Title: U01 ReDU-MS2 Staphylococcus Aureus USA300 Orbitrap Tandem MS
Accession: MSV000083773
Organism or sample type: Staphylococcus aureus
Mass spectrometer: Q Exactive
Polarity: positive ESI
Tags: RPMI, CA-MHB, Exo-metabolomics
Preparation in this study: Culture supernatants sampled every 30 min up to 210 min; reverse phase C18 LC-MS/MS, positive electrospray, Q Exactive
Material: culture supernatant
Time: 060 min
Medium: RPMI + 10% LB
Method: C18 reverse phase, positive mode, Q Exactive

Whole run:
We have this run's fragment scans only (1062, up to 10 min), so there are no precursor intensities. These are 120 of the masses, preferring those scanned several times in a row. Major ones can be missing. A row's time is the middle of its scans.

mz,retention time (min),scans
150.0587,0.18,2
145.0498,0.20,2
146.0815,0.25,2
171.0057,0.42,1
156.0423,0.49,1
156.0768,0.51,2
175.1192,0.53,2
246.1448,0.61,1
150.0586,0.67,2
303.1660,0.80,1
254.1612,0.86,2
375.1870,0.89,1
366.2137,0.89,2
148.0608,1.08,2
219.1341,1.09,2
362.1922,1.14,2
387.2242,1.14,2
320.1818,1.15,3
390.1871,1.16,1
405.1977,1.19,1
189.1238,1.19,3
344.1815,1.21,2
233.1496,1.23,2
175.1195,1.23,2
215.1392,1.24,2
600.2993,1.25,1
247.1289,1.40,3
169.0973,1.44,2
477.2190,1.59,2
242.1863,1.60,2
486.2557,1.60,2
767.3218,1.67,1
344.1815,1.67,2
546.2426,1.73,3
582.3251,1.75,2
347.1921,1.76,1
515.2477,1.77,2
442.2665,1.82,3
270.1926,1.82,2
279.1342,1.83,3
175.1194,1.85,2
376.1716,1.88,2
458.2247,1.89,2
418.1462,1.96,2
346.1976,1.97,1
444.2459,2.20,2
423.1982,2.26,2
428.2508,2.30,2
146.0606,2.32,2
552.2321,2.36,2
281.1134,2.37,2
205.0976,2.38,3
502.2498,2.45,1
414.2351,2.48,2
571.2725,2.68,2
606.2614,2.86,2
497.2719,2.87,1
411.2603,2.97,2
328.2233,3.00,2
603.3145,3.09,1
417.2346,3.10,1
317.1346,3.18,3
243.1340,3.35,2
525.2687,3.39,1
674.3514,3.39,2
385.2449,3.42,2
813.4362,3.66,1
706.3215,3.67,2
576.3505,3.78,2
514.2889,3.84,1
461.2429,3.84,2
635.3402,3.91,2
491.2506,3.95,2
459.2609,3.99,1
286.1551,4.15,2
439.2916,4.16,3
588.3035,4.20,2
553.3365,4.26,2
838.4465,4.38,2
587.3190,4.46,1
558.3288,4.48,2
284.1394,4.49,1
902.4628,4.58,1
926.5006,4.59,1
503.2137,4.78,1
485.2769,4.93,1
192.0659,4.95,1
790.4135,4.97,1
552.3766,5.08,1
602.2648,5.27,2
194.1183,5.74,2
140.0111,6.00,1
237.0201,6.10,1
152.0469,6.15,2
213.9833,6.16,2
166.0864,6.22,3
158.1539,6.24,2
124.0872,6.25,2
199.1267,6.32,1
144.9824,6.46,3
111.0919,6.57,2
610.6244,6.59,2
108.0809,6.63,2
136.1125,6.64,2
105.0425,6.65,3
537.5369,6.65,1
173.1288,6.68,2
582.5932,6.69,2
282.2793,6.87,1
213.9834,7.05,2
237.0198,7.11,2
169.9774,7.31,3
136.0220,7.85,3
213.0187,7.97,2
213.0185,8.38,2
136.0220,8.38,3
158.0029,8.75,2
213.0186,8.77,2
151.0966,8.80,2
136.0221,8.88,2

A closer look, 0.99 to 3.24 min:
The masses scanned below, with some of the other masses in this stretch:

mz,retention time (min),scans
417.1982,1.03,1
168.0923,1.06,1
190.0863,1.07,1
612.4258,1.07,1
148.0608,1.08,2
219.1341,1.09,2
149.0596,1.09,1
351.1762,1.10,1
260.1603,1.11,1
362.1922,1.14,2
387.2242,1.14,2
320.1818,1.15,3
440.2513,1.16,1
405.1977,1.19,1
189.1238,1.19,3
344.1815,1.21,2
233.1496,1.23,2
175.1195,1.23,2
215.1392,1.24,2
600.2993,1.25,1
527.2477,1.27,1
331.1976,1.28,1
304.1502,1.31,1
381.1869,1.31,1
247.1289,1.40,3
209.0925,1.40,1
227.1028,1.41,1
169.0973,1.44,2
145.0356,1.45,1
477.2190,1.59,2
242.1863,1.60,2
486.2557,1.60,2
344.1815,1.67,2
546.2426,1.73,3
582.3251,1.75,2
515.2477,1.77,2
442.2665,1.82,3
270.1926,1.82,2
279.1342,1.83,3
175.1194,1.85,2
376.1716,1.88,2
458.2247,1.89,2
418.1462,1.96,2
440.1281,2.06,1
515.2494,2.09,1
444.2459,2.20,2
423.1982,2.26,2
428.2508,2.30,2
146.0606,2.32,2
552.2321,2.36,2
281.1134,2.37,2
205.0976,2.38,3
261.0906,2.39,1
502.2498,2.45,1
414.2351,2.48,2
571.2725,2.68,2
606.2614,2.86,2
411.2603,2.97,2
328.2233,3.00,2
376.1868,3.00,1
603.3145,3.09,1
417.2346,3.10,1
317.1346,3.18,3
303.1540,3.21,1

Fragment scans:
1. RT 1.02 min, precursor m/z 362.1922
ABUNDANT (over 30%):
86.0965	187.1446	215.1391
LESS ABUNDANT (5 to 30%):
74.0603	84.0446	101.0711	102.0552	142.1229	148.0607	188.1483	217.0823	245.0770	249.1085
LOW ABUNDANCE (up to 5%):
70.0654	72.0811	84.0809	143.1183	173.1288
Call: Ion C15H28N3O7+, likely [M+H]+ of C15H27N3O7; structure open.
Peak formulas, by exact mass:
- 249.1085 C9H17N2O6+
- 245.0770 C9H13N2O6+
- 217.0823 C8H13N2O5+
- 215.1391 C10H19N2O3+
- 187.1446 C9H19N2O2+
- 173.1288 C8H17N2O2+
- 148.0607 C5H10NO4+
- 143.1183 C7H15N2O+
- 142.1229 C8H16NO+
- 102.0552 C4H8NO2+
- 101.0711 C4H9N2O+
- 86.0965 C5H12N+
- 84.0809 C5H10N+
- 84.0446 C4H6NO+
- 74.0603 C3H8NO+
- 72.0811 C4H10N+
- 70.0654 C4H8N+

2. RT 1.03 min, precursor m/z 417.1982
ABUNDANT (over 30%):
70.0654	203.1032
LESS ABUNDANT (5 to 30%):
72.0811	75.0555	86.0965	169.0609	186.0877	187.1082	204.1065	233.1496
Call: Ion C17H29N4O8+, likely [M+H]+ of C17H28N4O8; structure open. Class: Polypeptides.
Peak formulas, by exact mass:
- 233.1496 C10H21N2O4+
- 203.1032 C8H15N2O4+
- 187.1082 C8H15N2O3+
- 186.0877 C7H12N3O3+
- 169.0609 C7H9N2O3+
- 86.0965 C5H12N+
- 75.0555 C2H7N2O+
- 72.0811 C4H10N+
- 70.0654 C4H8N+
Chance of each structure for C17H28N4O8 [M+H]+:
- 0.16 CC(C)C(NC(=O)C(N)CC(=O)O)C(=O)N1CCCC1C(=O)NC(CO)C(=O)O (in silico)
- 0.84 something else

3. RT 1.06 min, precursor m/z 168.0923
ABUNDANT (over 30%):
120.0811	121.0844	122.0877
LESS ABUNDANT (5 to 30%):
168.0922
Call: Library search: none. No formula scored well. Mass differences fit CH2O2 to 122.0877.

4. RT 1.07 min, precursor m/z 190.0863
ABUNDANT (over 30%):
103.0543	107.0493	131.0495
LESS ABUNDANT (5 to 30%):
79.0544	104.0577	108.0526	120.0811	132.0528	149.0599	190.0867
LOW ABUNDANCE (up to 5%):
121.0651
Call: The ion is C11H12NO2+.
Peak formulas, by exact mass:
- 190.0867 C11H12NO2+ precursor
- 149.0599 C9H9O2+ (loss of C2H3N)
- 131.0495 C9H7O+ (loss of C2H5NO)
- 121.0651 C8H9O+ (loss of C3H3NO)
- 120.0811 C8H10N+ (loss of C3H2O2)
- 107.0493 C7H7O+ (loss of C4H5NO)
- 103.0543 C8H7+ (loss of C3H5NO2)
- 79.0544 C6H7+

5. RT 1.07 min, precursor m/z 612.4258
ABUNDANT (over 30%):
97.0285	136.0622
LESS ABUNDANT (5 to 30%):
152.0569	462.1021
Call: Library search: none. No formula scored well. Low-mass fragments fit 136.0622 C5H6N5+, 97.0285 C5H5O2+. Commonly read as 136.0622 (protonated adenine), though other structures fit.

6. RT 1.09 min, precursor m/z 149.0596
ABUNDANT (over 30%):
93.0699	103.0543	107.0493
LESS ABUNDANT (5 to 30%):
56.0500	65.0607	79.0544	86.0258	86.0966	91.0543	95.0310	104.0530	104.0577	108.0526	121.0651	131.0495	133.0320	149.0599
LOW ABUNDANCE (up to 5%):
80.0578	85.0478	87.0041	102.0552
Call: Ion C9H9O2+, likely [M+H]+ of C9H8O2; structure open.
Peak formulas, by exact mass:
- 149.0599 C9H9O2+ precursor
- 131.0495 C9H7O+ (loss of H2O)
- 121.0651 C8H9O+ (loss of CO)
- 107.0493 C7H7O+ (loss of C2H2O)
- 103.0543 C8H7+ (loss of CH2O2)
- 93.0699 C7H9+ (loss of C2O2)
- 91.0543 C7H7+ (loss of C2H2O2)
- 79.0544 C6H7+ (loss of C3H2O2)

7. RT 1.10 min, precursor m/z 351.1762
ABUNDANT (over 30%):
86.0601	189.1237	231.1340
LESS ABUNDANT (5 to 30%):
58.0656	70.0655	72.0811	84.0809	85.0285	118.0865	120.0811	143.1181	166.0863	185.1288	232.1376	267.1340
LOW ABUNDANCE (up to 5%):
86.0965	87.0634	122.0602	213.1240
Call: Ion C14H27N2O8+, likely [M+H]+ of C14H26N2O8; structure open. Class: Carboxylic acids and derivatives.
Peak formulas, by exact mass:
- 267.1340 C13H19N2O4+
- 231.1340 C10H19N2O4+
- 213.1240 C10H17N2O3+
- 189.1237 C8H17N2O3+
- 185.1288 C9H17N2O2+
- 166.0863 C9H12NO2+
- 143.1181 C7H15N2O+
- 122.0602 C7H8NO+
- 120.0811 C8H10N+
- 118.0865 C5H12NO2+
- 86.0965 C5H12N+
- 86.0601 C4H8NO+
- 85.0285 C4H5O2+
- 84.0809 C5H10N+
- 72.0811 C4H10N+
- 70.0655 C4H8N+
- 58.0656 C3H8N+

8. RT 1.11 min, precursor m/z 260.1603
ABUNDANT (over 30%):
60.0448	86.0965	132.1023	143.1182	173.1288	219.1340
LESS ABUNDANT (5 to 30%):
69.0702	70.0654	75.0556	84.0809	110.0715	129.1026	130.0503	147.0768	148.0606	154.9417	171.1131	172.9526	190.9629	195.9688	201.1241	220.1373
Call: The ion is C11H22N3O4+.
Peak formulas, by exact mass:
- 219.1340 C9H19N2O4+ (loss of C2H3N)
- 201.1241 C9H17N2O3+ (loss of C2H5NO)
- 173.1288 C8H17N2O2+ (loss of C3H5NO2)
- 171.1131 C8H15N2O2+ (loss of C3H7NO2)
- 148.0606 C5H10NO4+
- 147.0768 C5H11N2O3+
- 143.1182 C7H15N2O+
- 132.1023 C6H14NO2+
- 130.0503 C5H8NO3+
- 129.1026 C6H13N2O+
- 110.0715 C5H8N3+
- 86.0965 C5H12N+
- 84.0809 C5H10N+
- 75.0556 C2H7N2O+
- 70.0654 C4H8N+
- 69.0702 C5H9+
- 60.0448 C2H6NO+

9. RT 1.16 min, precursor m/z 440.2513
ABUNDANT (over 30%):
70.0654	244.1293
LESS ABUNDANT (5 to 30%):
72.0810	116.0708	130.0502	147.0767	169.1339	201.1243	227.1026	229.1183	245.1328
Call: Ion C20H34N5O6+, likely [M+H]+ of C20H33N5O6; structure open.
Peak formulas, by exact mass:
- 244.1293 C10H18N3O4+
- 229.1183 C10H17N2O4+
- 227.1026 C10H15N2O4+
- 201.1243 C9H17N2O3+
- 169.1339 C9H17N2O+
- 147.0767 C5H11N2O3+
- 130.0502 C5H8NO3+
- 116.0708 C5H10NO2+
- 72.0810 C4H10N+
- 70.0654 C4H8N+
Chance of each structure for C20H33N5O6 [M+H]+:
- 0.22 CC(C)C(NC(=O)C1CCCN1)C(=O)N1CCCC1C(=O)NC(CCC(N)=O)C(=O)O (in silico)
- 0.78 something else

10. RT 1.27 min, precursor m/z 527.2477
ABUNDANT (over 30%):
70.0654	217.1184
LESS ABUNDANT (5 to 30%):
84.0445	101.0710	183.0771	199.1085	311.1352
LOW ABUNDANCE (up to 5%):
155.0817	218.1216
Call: Ion C22H35N6O9+, likely [M+H]+ of C22H34N6O9; structure open.
Peak formulas, by exact mass:
- 217.1184 C9H17N2O4+
- 199.1085 C9H15N2O3+
- 183.0771 C8H11N2O3+
- 155.0817 C7H11N2O2+
- 101.0710 C4H9N2O+
- 84.0445 C4H6NO+
- 70.0654 C4H8N+
Chance of each structure for C22H34N6O9 [M+H]+:
- 0.18 CC(NC(=O)C1CCC(=O)N1)C(=O)NC(CCC(N)=O)C(=O)N1CCCC1C(=O)NC(C(=O)O)C(C)O (in silico)
- 0.82 something else

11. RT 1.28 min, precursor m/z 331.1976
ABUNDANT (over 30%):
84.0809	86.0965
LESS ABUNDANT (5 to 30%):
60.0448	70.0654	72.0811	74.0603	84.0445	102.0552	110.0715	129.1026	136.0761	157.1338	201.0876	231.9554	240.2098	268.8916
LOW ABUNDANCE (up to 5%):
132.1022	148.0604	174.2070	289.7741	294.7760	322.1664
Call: Ion C14H27N4O5+, likely [M+H]+ of C14H26N4O5; structure open.
Peak formulas, by exact mass:
- 201.0876 C8H13N2O4+
- 157.1338 C8H17N2O+
- 148.0604 C5H10NO4+
- 136.0761 C8H10NO+
- 132.1022 C6H14NO2+
- 129.1026 C6H13N2O+
- 110.0715 C5H8N3+
- 102.0552 C4H8NO2+
- 86.0965 C5H12N+
- 84.0809 C5H10N+
- 84.0445 C4H6NO+
- 74.0603 C3H8NO+
- 72.0811 C4H10N+
- 70.0654 C4H8N+
- 60.0448 C2H6NO+

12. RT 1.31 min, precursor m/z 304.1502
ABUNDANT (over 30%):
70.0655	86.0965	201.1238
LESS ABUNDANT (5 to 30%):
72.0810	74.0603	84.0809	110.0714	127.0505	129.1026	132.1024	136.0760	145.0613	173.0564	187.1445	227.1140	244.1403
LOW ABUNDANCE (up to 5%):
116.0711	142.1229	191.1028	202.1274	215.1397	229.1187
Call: Ion C12H22N3O6+, likely [M+H]+ of C12H21N3O6; structure open.
Peak formulas, by exact mass:
- 229.1187 C10H17N2O4+ (loss of C2H5NO2)
- 215.1397 C10H19N2O3+ (loss of C2H3NO3)
- 201.1238 C9H17N2O3+
- 191.1028 C7H15N2O4+
- 187.1445 C9H19N2O2+
- 173.0564 C6H9N2O4+
- 145.0613 C5H9N2O3+
- 142.1229 C8H16NO+
- 136.0760 C8H10NO+
- 132.1024 C6H14NO2+
- 129.1026 C6H13N2O+
- 127.0505 C5H7N2O2+
- 116.0711 C5H10NO2+
- 110.0714 C5H8N3+
- 86.0965 C5H12N+
- 84.0809 C5H10N+
- 74.0603 C3H8NO+
- 72.0810 C4H10N+
- 70.0655 C4H8N+
Chance of each structure for C12H21N3O6 [M+H]+:
- 0.11 Gly-Asp-Ile, CCC(C)C(NC(=O)C(CC(=O)O)NC(=O)CN)C(=O)O
- 0.89 something else

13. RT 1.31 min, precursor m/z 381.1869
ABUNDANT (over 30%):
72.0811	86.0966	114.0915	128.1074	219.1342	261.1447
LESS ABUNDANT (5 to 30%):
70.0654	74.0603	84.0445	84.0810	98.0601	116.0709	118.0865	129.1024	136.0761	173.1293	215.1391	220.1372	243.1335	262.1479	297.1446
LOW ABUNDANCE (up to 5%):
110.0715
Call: Ion C15H29N2O9+, likely [M+H]+ of C15H28N2O9; structure open.
Peak formulas, by exact mass:
- 297.1446 C14H21N2O5+
- 261.1447 C11H21N2O5+
- 243.1335 C11H19N2O4+
- 219.1342 C9H19N2O4+
- 215.1391 C10H19N2O3+
- 173.1293 C8H17N2O2+
- 136.0761 C8H10NO+
- 129.1024 C6H13N2O+
- 128.1074 C7H14NO+
- 118.0865 C5H12NO2+
- 116.0709 C5H10NO2+
- 114.0915 C6H12NO+
- 98.0601 C5H8NO+
- 86.0966 C5H12N+
- 84.0810 C5H10N+
- 84.0445 C4H6NO+
- 74.0603 C3H8NO+
- 72.0811 C4H10N+
- 70.0654 C4H8N+

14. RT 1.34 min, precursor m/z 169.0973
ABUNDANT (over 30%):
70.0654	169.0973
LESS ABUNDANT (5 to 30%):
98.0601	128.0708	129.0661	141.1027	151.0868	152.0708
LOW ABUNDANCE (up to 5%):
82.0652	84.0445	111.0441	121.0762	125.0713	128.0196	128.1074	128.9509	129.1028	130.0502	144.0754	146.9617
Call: The ion is C8H13N2O2+.
Peak formulas, by exact mass:
- 169.0973 C8H13N2O2+ precursor
- 152.0708 C8H10NO2+ (loss of NH3)
- 151.0868 C8H11N2O+ (loss of H2O)
- 141.1027 C7H13N2O+ (loss of CO)
- 129.0661 C5H9N2O2+ (loss of C3H4)
- 128.0708 C6H10NO2+ (loss of C2H3N)
- 125.0713 C6H9N2O+ (loss of C2H4O)
- 121.0762 C7H9N2+ (loss of CH4O2)
- 111.0441 C6H7O2+ (loss of C2H6N2)
- 98.0601 C5H8NO+ (loss of C3H5NO)
- 84.0445 C4H6NO+ (loss of C4H7NO)
- 82.0652 C5H8N+ (loss of C3H5NO2)
- 70.0654 C4H8N+ (loss of C4H5NO2)

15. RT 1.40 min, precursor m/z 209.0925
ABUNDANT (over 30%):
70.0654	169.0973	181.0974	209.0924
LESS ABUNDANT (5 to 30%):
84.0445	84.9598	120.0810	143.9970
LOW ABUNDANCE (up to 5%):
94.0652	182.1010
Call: The ion is C10H13N2O3+.
Peak formulas, by exact mass:
- 209.0924 C10H13N2O3+ precursor
- 181.0974 C9H13N2O2+ (loss of CO)
- 120.0810 C8H10N+ (loss of C2H3NO3)
- 94.0652 C6H8N+
- 84.0445 C4H6NO+
- 70.0654 C4H8N+

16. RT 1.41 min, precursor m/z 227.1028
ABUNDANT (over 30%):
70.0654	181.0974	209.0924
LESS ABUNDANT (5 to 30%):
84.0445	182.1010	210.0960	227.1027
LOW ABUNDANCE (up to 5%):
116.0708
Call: The ion is C10H15N2O4+. Class: Carboxylic acids and derivatives.
Peak formulas, by exact mass:
- 227.1027 C10H15N2O4+ precursor
- 209.0924 C10H13N2O3+ (loss of H2O)
- 181.0974 C9H13N2O2+ (loss of CH2O2)
- 116.0708 C5H10NO2+
- 84.0445 C4H6NO+
- 70.0654 C4H8N+

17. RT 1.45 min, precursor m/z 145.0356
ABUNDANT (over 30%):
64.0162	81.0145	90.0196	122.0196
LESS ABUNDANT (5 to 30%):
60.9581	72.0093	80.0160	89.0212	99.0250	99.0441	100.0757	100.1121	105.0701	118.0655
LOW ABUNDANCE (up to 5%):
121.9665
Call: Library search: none. No formula scored well. Low-mass fragments fit 99.0441 C5H7O2+.

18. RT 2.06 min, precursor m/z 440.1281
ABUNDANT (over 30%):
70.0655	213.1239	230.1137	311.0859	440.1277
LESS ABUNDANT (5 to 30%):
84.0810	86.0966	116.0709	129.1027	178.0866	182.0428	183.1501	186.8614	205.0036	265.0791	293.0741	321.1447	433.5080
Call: Ion C16H23N3NaO10+, likely [M+Na]+ of C16H23N3O10; structure open. Another ion of the same compound would help confirm this.
Peak formulas, by exact mass:
- 440.1277 C16H23N3NaO10+ precursor
- 311.0859 C11H16N2NaO7+
- 293.0741 C11H14N2NaO6+
- 265.0791 C10H14N2NaO5+
- 230.1137 C9H16N3O4+
- 213.1239 C10H17N2O3+
- 183.1501 C10H19N2O+
- 182.0428 C6H9NNaO4+
- 178.0866 C10H12NO2+
- 129.1027 C6H13N2O+
- 116.0709 C5H10NO2+
- 86.0966 C5H12N+
- 84.0810 C5H10N+
- 70.0655 C4H8N+

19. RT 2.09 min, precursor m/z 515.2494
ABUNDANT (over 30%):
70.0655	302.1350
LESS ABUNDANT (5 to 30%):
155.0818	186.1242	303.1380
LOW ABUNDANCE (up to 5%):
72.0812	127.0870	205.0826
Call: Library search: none. No formula scored well. Low-mass fragments fit 155.0818 C7H11N2O2+, 70.0655 C4H8N+. Commonly read as 70.0655 (proline immonium), though other structures fit.

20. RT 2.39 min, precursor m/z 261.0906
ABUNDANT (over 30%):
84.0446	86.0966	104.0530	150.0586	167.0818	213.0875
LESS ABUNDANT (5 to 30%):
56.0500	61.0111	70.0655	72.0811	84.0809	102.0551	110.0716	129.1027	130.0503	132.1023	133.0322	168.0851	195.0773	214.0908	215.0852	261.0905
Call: Putatively PyroGlu-Met (C10H16N2O4S, [M+H]+): CSCCC(NC(=O)C1CCC(=O)N1)C(=O)O. Compound class: Organic acids and derivatives / Carboxylic acids and derivatives.
Peak formulas, by exact mass:
- 261.0905 C10H17N2O4S+ precursor
- 215.0852 C9H15N2O2S+ (loss of CH2O2)
- 213.0875 C9H13N2O4+ (loss of CH4S)
- 195.0773 C9H11N2O3+
- 167.0818 C8H11N2O2+ (loss of C2H6O2S)
- 150.0586 C5H12NO2S+
- 133.0322 C5H9O2S+
- 132.1023 C6H14NO2+
- 130.0503 C5H8NO3+
- 129.1027 C6H13N2O+
- 104.0530 C4H10NS+
- 102.0551 C4H8NO2+
- 86.0966 C5H12N+
- 84.0809 C5H10N+
- 84.0446 C4H6NO+

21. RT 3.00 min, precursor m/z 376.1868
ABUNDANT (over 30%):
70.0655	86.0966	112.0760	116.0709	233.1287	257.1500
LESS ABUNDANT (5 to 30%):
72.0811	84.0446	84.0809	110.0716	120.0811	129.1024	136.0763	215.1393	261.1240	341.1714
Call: Tentatively Pro-Tyr-Pro, O=C(NC(Cc1ccc(O)cc1)C(=O)N1CCCC1C(=O)O)C1CCCN1 or a related isomer (C19H25N3O5, [M+H]+).
Peak formulas, by exact mass:
- 261.1240 C14H17N2O3+
- 257.1500 C12H21N2O4+
- 233.1287 C13H17N2O2+
- 215.1393 C10H19N2O3+
- 136.0763 C8H10NO+
- 129.1024 C6H13N2O+
- 120.0811 C8H10N+
- 116.0709 C5H10NO2+
- 112.0760 C6H10NO+
- 110.0716 C5H8N3+
- 86.0966 C5H12N+
- 84.0809 C5H10N+
- 84.0446 C4H6NO+
- 72.0811 C4H10N+
- 70.0655 C4H8N+
Chance of each structure for C19H25N3O5 [M+H]+:
- 0.41 Pro-Tyr-Pro, O=C(NC(Cc1ccc(O)cc1)C(=O)N1CCCC1C(=O)O)C1CCCN1
- 0.59 something else

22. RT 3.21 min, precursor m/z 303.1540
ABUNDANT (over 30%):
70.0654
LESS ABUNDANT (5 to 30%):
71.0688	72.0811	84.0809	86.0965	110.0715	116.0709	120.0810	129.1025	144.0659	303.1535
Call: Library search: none. No formula scored well. Low-mass fragments fit 144.0659 C6H10NO3+, 129.1025 C6H13N2O+, 120.0810 C8H10N+, 116.0709 C5H10NO2+, 110.0715 C5H8N3+, 86.0965 C5H12N+, 84.0809 C5H10N+, 72.0811 C4H10N+, 70.0654 C4H8N+. Commonly read as 86.0965 (leucine or isoleucine immonium), 70.0654 (proline immonium), though other structures fit.

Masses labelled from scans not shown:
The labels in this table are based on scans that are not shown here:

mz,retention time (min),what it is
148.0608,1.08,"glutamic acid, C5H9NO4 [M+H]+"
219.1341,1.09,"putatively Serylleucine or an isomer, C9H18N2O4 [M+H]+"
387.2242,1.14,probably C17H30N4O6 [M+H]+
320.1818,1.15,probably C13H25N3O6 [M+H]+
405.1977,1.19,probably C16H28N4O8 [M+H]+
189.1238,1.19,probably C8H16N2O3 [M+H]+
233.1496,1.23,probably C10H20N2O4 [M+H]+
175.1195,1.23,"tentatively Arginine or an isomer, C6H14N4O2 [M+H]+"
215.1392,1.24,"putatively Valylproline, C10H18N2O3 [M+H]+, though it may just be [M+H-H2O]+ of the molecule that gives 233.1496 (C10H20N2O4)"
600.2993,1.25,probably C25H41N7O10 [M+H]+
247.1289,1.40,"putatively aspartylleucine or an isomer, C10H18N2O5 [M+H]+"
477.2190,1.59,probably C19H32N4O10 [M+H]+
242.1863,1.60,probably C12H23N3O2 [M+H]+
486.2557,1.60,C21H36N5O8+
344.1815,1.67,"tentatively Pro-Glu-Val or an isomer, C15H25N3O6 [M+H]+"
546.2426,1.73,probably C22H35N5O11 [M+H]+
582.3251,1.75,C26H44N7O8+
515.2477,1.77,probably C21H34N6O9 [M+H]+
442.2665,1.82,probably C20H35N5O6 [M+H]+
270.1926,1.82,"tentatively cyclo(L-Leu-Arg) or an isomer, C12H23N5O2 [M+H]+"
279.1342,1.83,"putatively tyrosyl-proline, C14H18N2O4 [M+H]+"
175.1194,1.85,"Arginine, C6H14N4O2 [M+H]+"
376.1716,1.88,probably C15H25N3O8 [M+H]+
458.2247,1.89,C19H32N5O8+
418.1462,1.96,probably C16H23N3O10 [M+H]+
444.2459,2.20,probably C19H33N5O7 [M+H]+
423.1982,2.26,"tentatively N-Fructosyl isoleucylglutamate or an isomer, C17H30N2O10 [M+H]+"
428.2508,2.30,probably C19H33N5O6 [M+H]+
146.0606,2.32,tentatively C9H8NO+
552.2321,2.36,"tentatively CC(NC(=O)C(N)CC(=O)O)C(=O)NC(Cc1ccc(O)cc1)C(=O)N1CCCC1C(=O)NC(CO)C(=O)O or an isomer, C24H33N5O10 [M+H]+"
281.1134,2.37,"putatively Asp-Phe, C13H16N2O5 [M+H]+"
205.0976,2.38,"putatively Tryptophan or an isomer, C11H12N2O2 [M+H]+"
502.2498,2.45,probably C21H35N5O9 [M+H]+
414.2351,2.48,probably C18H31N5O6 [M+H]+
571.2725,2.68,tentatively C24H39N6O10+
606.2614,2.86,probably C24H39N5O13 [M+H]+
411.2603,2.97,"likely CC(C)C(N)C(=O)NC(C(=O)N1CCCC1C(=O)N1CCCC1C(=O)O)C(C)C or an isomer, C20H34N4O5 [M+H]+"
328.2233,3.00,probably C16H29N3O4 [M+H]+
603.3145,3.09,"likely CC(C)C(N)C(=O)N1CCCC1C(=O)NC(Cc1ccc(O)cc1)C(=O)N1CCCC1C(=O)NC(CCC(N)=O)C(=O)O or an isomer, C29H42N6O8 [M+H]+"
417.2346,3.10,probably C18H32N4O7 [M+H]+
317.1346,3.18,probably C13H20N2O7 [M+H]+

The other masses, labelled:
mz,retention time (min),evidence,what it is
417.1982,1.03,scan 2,probably C17H28N4O8 [M+H]+
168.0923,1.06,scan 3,unlabelled
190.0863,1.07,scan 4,C11H12NO2+
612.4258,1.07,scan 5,unlabelled
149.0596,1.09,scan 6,probably C9H8O2 [M+H]+
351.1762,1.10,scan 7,probably C14H26N2O8 [M+H]+
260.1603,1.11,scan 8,C11H22N3O4+
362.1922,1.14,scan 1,probably C15H27N3O7 [M+H]+
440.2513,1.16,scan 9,probably C20H33N5O6 [M+H]+
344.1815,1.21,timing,probably [M+H-H2O]+ of the molecule that gives 362.1922 (C15H27N3O7)
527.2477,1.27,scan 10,probably C22H34N6O9 [M+H]+
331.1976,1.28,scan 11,probably C14H26N4O5 [M+H]+
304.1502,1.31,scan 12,probably C12H21N3O6 [M+H]+
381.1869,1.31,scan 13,probably C15H28N2O9 [M+H]+
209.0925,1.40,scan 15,C10H13N2O3+
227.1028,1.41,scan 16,C10H15N2O4+
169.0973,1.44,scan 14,C8H13N2O2+
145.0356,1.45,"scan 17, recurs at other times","unlabelled (perhaps background, or a peak's tail)"
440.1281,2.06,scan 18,probably C16H23N3O10 [M+Na]+
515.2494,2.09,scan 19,unlabelled
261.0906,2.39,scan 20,"putatively PyroGlu-Met, C10H16N2O4S [M+H]+"
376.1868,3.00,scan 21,"tentatively Pro-Tyr-Pro or an isomer, C19H25N3O5 [M+H]+"
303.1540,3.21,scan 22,unlabelled

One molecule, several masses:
- At 1.14 min, 2 masses probably come from one molecule, C15H27N3O7: 362.1922 [M+H]+ and 344.1815 [M+H-H2O]+.